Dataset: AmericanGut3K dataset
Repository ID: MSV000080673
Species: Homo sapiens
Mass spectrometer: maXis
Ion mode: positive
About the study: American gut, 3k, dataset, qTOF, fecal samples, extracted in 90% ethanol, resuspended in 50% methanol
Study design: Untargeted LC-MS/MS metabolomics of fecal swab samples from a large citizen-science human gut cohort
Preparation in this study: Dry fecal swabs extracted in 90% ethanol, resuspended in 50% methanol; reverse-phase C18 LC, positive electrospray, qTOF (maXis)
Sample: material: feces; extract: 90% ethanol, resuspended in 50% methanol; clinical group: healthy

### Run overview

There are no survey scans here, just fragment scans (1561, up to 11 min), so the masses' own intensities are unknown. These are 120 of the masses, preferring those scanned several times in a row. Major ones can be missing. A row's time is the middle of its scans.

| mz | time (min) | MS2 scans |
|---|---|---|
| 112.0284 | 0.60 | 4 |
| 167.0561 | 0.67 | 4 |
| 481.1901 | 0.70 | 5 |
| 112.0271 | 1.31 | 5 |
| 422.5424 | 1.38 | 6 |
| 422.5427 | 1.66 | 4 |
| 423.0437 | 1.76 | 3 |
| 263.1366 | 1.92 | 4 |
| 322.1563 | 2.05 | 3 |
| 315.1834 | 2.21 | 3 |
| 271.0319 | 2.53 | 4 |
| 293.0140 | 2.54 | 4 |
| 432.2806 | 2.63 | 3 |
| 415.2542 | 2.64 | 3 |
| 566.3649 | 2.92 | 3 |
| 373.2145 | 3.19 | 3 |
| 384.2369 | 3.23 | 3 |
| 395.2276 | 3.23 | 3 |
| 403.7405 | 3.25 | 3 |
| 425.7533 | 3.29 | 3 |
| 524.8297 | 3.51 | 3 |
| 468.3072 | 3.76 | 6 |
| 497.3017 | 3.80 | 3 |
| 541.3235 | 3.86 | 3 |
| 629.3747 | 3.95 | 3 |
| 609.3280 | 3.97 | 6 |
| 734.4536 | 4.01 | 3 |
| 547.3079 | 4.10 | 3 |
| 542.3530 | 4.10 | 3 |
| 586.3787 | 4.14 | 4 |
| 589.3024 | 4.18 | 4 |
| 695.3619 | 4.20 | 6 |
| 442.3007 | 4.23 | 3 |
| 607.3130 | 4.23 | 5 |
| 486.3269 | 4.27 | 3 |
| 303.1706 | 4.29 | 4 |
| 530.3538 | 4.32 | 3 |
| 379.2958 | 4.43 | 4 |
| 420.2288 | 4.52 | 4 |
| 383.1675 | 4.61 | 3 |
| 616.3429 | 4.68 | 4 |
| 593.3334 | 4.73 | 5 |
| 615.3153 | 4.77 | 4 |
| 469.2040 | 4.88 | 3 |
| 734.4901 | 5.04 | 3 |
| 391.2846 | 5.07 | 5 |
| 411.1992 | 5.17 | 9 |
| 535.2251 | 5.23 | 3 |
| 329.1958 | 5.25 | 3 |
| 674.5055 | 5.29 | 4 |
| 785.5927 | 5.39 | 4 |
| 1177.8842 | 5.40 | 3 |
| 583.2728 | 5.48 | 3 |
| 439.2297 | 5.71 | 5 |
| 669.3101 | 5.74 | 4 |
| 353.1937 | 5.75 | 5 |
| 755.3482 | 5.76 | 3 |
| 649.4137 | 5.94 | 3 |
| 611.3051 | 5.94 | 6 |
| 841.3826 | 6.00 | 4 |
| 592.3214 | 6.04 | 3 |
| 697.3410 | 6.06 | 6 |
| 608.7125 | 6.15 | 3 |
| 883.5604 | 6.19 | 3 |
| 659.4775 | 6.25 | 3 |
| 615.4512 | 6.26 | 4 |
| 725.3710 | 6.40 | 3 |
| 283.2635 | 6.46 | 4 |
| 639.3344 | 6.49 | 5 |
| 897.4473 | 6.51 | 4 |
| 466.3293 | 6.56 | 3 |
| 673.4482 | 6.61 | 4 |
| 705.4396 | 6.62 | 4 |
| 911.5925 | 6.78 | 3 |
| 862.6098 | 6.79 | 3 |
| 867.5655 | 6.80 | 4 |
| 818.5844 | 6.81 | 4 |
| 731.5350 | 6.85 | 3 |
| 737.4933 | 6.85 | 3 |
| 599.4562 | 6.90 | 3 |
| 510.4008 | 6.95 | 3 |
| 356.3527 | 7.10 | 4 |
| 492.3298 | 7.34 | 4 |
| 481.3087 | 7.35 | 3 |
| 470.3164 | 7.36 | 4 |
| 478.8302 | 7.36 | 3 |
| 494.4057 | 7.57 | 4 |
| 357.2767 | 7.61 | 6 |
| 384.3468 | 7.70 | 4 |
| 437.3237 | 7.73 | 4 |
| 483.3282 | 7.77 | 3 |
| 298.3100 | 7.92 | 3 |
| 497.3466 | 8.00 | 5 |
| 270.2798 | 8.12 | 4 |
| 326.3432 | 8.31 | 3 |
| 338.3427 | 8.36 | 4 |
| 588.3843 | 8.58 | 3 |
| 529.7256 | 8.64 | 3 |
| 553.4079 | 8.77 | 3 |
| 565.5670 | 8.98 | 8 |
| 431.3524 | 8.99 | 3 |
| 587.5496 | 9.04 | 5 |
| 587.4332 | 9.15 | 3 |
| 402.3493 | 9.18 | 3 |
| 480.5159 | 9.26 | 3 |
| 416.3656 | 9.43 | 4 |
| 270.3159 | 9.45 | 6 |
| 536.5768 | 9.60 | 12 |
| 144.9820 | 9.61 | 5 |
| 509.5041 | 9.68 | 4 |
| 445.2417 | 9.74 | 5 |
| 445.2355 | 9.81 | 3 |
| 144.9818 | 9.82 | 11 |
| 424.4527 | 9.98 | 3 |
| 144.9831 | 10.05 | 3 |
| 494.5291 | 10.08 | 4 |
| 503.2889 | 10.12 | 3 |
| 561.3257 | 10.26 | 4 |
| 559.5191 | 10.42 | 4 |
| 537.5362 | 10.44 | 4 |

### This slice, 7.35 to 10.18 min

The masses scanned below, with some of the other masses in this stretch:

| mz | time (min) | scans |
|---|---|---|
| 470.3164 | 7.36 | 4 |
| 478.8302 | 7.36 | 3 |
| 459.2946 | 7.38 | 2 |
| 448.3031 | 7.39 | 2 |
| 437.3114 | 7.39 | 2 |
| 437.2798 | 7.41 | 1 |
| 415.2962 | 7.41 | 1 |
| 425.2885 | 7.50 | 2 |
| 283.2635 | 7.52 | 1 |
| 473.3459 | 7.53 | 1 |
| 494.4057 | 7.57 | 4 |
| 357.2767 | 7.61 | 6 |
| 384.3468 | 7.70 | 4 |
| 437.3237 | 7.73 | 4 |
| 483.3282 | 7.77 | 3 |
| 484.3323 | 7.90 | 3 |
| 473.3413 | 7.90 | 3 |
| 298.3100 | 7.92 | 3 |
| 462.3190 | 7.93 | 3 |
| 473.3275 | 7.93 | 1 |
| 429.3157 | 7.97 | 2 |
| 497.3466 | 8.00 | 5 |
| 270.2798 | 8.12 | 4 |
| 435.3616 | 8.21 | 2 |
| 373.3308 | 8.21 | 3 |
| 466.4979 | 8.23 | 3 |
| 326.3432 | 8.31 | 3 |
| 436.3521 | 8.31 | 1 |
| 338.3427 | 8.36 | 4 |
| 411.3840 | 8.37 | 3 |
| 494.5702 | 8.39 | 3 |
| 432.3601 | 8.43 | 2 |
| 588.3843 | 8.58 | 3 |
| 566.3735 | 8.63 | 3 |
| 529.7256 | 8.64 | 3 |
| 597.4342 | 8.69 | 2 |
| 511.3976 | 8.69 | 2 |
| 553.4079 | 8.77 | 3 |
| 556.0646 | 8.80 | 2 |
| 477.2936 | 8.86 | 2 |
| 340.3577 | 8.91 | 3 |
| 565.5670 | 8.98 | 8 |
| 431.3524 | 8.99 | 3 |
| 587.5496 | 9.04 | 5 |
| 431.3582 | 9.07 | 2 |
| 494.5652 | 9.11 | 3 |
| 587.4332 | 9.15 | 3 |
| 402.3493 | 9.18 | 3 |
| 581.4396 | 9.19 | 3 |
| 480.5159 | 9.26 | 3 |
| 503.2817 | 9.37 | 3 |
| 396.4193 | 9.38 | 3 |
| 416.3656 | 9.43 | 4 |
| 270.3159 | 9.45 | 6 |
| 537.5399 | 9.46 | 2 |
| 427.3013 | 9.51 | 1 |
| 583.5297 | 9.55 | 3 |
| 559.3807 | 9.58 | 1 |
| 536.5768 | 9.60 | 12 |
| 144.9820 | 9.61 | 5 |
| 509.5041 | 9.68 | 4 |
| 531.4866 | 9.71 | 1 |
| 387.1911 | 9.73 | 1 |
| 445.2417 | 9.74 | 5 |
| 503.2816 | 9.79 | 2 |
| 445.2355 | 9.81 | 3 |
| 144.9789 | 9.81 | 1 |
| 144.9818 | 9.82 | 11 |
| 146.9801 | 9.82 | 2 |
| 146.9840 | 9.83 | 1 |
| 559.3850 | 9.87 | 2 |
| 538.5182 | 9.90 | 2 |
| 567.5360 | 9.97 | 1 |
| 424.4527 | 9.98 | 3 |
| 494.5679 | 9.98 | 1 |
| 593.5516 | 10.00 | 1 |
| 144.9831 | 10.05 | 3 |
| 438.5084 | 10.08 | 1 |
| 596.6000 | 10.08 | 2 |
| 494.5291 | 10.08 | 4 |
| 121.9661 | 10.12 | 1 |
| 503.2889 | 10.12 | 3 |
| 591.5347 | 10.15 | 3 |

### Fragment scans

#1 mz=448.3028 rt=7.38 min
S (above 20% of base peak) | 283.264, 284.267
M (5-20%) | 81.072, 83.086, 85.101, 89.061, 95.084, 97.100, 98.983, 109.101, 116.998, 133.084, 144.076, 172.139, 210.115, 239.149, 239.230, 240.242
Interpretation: Best ion formula, uncertain: C26H42NO5+. This scan alone may not settle the call.
Peak assignments:
m/z 83.086 C6H11+
m/z 85.101 C6H13+
m/z 97.100 C7H13+
m/z 109.101 C8H13+
m/z 283.264 C18H35O2+

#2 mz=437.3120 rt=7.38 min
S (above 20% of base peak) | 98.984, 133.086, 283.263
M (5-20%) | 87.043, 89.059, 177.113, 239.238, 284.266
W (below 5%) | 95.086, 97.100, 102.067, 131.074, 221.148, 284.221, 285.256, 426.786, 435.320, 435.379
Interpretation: Small ions: 89.059 C4H9O2+, 87.043 C4H7O2+. Often a marker: 89.059 (polyethylene glycol unit); isomers are possible.

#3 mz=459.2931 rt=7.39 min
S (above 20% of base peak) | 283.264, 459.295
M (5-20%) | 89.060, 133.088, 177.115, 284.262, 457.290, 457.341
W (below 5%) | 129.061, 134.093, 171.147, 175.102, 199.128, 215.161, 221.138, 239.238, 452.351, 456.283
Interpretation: Best ion formula, uncertain: C24H43O8+. This scan alone may not settle the call.
Peak assignments:
m/z 89.060 C4H9O2+
m/z 221.138 C10H21O5+
m/z 283.264 C18H35O2+

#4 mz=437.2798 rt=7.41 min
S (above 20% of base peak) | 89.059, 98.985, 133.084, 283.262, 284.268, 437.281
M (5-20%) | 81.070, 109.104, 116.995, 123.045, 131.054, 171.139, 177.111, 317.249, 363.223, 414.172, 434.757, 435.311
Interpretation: Small ions: 171.139 C10H19O2+, 89.059 C4H9O2+, 81.070 C6H9+. Often a marker: 89.059 (polyethylene glycol unit); isomers are possible.

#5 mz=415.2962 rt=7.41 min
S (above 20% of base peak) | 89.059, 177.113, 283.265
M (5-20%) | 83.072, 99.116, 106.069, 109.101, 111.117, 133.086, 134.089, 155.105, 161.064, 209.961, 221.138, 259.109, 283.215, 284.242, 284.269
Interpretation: Small ions: 133.086 C6H13O3+, 111.117 C8H15+, 109.101 C8H13+, 99.116 C7H15+, 89.059 C4H9O2+. Often a marker: 89.059 (polyethylene glycol unit); isomers are possible.

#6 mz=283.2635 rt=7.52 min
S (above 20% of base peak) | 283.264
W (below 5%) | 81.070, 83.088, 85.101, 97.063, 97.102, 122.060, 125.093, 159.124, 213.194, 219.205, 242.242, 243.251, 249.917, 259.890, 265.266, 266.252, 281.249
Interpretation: Best ion formula, uncertain: C18H35O2+. May be an in-source fragment.

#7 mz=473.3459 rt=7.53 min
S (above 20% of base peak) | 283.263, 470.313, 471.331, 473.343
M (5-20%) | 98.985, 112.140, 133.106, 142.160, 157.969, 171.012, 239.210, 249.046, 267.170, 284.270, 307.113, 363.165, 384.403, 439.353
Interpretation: Best ion formula, uncertain: C26H49O7+. This scan alone may not settle the call.
Peak assignments:
m/z 283.263 C18H35O2+
m/z 473.343 C26H49O7+ (precursor)
Possible structures for C26H48O7 [M+H]+ (probability):
6-[2-(2-hexadecanoyloxyethoxy)ethoxy]-6-oxohexanoic acid, CCCCCCCCCCCCCCCC(=O)OCCOCCOC(=O)CCCCC(=O)O (in silico), p=6%
bkos#36, CC1OC(OCCCCCCCCCCCCCCCCCC(=O)CC(=O)O)C(O)CC1O, p=4%
none of these, p=90%

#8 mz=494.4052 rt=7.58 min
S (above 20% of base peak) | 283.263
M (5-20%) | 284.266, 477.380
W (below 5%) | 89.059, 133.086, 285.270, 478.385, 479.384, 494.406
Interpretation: The ion is C26H56NO7+. Much of the strong signal is not assigned to this ion.

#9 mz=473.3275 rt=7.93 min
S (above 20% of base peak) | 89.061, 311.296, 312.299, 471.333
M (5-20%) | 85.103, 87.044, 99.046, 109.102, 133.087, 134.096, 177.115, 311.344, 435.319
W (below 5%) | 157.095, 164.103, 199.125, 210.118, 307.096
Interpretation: Small ions: 134.096 C9H12N+, 109.102 C8H13+, 87.044 C4H7O2+.

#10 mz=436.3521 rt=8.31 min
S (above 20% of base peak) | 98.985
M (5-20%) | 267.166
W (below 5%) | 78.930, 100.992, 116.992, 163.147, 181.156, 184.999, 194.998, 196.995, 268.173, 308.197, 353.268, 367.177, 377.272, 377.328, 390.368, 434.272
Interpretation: Best ion formula, uncertain: C23H51NO4P+. This scan alone may not settle the call.
Peak assignments:
m/z 98.985 H4O4P+

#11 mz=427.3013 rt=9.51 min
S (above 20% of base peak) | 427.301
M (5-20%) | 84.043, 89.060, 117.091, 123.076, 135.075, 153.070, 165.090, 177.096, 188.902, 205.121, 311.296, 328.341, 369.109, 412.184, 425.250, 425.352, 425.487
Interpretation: Best ion formula, uncertain: C22H44NaO6+. This scan alone may not settle the call.

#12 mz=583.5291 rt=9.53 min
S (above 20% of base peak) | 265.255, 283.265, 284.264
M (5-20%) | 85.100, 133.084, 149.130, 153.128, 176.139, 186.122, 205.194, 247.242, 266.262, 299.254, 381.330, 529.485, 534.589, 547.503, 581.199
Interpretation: Best ion formula, uncertain: C36H71O5+. This scan alone may not settle the call.

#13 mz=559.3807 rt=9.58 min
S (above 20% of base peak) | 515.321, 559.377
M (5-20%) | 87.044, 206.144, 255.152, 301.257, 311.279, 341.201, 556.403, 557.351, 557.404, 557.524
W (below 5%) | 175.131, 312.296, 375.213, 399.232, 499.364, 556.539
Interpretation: Small ions: 87.044 C4H7O2+.

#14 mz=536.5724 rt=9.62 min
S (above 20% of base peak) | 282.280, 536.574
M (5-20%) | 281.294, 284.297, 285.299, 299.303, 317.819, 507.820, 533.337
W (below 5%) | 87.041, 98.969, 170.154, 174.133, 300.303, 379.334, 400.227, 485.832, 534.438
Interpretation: Best ion formula, uncertain: C36H74NO+. This scan alone may not settle the call.

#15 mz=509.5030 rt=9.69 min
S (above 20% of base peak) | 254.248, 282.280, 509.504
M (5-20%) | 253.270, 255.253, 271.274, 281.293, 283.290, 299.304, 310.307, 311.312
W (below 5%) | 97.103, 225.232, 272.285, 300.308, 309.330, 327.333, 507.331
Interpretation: Best ion formula, uncertain: C32H65N2O2+. This scan alone may not settle the call.
Peak assignments:
m/z 225.232 C14H29N2+
m/z 254.248 C16H32NO+
m/z 271.274 C16H35N2O+
m/z 281.293 C18H37N2+
m/z 282.280 C18H36NO+
m/z 299.304 C18H39N2O+
m/z 509.504 C32H65N2O2+ (precursor)
Possible structures for C32H64N2O2 [M+H]+ (probability):
N-[2-(tetradecanoylamino)ethyl]hexadecanamide, CCCCCCCCCCCCCCCC(=O)NCCNC(=O)CCCCCCCCCCCCC, p=9%
N-[4-(tetradecanoylamino)butyl]tetradecanamide, CCCCCCCCCCCCCC(=O)NCCCCNC(=O)CCCCCCCCCCCCC, p=3%
none of these, p=88%

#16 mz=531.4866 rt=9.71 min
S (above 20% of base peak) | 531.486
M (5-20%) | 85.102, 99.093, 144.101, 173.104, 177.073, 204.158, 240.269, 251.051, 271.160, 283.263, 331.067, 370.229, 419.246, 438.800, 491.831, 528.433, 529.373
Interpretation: Best ion formula, uncertain: C32H64N2NaO2+. Another ion of the same compound would help confirm this.

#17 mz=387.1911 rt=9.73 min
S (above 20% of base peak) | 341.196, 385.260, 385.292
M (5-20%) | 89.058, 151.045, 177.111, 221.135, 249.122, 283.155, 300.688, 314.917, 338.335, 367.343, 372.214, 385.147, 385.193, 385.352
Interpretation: Best ion formula, uncertain: C21H27N2O5+. This scan alone may not settle the call.

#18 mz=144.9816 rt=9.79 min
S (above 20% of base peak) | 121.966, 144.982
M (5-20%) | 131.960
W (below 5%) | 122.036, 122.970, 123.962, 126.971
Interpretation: Likely inorganic or metal-containing ion.

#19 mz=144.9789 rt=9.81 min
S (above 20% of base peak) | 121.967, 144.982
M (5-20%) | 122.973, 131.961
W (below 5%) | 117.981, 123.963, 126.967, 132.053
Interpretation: Likely inorganic or metal-containing ion.

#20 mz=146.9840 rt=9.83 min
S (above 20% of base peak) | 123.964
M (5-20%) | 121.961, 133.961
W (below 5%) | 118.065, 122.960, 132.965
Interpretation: Likely inorganic or metal-containing ion.

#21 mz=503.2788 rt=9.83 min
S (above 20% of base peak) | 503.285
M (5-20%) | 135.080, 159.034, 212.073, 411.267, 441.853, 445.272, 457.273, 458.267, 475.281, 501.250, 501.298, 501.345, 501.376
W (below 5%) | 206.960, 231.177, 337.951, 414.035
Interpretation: Mass differences fit CO to 475.281, CH2O2 to 457.273.

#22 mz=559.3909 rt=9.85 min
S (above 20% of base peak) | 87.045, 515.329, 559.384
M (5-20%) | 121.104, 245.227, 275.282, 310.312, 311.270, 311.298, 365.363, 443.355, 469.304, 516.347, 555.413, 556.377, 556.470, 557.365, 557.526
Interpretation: Small ions: 87.045 C4H7O2+.

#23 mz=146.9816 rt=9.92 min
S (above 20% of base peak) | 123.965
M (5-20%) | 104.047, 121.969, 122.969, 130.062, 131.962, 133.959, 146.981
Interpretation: Likely inorganic or metal-containing ion.

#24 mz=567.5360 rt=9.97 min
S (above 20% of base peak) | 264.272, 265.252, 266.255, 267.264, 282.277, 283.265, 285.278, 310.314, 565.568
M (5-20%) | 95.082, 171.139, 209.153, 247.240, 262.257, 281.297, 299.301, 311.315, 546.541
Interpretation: Best ion formula, uncertain: C36H71O4+. Much of the strong signal is not assigned to this ion.

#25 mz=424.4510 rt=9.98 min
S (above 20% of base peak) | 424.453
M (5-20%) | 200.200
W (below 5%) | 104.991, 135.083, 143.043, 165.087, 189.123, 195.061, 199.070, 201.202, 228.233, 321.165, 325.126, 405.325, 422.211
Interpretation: Best ion formula, uncertain: C28H58NO+.

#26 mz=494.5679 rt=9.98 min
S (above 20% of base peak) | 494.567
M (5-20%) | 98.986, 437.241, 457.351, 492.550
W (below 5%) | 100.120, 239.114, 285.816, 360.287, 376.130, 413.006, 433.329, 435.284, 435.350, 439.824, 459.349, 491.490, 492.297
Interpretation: Best ion formula, uncertain: C34H72N+. This scan alone may not settle the call.

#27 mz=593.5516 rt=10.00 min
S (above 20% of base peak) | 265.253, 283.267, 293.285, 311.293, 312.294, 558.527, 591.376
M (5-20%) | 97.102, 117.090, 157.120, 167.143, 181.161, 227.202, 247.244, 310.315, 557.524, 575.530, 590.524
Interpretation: Best ion formula, uncertain: C38H73O4+.

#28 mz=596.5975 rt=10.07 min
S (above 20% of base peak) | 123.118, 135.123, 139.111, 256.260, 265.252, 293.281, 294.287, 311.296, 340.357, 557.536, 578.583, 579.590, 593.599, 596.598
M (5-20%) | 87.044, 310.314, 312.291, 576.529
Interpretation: Best ion formula, uncertain: C38H78NO3+.

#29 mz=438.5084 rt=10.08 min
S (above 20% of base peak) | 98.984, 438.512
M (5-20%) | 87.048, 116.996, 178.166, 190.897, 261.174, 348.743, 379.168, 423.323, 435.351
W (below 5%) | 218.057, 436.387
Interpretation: Likely inorganic or metal-containing ion.

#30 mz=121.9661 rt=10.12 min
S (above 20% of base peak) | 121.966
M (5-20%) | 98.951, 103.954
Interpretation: Likely inorganic or metal-containing ion. This scan alone may not settle the call.

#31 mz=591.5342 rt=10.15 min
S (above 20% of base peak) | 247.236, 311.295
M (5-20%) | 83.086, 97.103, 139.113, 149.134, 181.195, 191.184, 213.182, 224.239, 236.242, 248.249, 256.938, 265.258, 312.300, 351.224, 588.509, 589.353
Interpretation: Best ion formula, uncertain: C38H71O4+.
Peak assignments:
m/z 83.086 C6H11+
m/z 181.195 C13H25+
m/z 311.295 C20H39O2+

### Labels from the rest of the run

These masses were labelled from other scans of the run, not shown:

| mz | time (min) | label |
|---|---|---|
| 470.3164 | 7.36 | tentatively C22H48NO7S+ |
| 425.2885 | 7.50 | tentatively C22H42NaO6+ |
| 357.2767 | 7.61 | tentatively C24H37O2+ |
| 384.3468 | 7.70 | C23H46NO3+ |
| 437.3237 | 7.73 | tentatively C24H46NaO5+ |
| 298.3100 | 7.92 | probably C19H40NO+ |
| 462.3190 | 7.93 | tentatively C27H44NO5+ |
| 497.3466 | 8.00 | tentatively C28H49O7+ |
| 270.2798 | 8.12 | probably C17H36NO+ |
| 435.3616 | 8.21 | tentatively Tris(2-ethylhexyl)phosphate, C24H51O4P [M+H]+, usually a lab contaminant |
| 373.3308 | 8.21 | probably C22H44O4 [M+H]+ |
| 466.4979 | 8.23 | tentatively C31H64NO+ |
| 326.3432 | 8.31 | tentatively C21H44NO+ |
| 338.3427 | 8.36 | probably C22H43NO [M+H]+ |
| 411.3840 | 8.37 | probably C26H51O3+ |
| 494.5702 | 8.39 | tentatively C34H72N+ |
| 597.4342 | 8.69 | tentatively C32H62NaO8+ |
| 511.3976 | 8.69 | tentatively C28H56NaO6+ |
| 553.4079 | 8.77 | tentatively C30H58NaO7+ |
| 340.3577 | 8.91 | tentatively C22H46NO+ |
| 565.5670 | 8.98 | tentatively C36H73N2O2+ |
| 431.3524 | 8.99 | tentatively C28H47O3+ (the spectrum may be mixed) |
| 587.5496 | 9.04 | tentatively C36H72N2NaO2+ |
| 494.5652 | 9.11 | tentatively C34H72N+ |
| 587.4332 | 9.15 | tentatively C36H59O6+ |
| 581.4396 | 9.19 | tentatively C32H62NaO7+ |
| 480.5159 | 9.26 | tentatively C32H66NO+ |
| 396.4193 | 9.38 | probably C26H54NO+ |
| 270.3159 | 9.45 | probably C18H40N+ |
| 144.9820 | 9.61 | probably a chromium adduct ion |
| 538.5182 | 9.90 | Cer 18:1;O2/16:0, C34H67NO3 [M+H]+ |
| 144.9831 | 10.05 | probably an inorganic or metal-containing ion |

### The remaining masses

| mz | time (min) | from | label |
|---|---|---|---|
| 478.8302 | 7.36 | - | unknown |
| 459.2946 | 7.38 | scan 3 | tentatively C24H43O8+ |
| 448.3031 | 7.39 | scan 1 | tentatively C26H42NO5+ |
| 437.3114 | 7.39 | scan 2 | unknown |
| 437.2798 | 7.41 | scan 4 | unknown |
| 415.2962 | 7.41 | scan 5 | unknown |
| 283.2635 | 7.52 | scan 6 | tentatively C18H35O2+ |
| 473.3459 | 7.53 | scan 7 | tentatively C26H49O7+ |
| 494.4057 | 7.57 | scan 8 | probably C26H56NO7+ (the spectrum may be mixed) |
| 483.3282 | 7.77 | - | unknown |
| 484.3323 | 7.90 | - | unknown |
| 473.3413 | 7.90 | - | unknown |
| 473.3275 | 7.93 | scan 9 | unknown |
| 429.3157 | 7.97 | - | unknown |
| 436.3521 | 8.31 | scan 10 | tentatively C23H51NO4P+ |
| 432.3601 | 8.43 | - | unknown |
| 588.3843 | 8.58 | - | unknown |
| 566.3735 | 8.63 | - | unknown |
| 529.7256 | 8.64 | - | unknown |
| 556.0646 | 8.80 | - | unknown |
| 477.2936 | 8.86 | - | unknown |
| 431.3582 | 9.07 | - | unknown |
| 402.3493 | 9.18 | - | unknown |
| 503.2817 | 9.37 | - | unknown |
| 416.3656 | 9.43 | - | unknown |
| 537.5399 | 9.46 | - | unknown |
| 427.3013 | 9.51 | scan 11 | tentatively C22H44NaO6+ |
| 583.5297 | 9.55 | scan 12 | tentatively C36H71O5+ |
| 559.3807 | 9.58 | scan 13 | unknown |
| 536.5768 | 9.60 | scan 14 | tentatively C36H74NO+ |
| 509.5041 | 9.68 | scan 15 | tentatively C32H65N2O2+ |
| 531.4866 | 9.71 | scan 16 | tentatively C32H64N2NaO2+ |
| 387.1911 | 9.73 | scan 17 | tentatively C21H27N2O5+ |
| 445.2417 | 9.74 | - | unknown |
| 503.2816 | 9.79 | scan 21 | unknown |
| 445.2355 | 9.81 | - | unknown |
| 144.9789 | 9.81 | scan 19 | probably an inorganic or metal-containing ion |
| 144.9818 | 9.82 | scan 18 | probably an inorganic or metal-containing ion |
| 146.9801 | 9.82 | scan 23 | probably an inorganic or metal-containing ion |
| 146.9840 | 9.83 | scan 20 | probably an inorganic or metal-containing ion |
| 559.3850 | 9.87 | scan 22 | unknown |
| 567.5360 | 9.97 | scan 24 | tentatively C36H71O4+ (the spectrum may be mixed) |
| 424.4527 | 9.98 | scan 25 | tentatively C28H58NO+ |
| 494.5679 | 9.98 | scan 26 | tentatively C34H72N+ |
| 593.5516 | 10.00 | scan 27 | tentatively C38H73O4+ |
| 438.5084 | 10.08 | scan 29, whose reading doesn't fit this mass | unknown |
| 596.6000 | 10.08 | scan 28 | tentatively C38H78NO3+ |
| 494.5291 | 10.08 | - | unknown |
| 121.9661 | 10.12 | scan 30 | probably an inorganic or metal-containing ion |
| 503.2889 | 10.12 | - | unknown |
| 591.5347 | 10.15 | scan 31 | tentatively C38H71O4+ |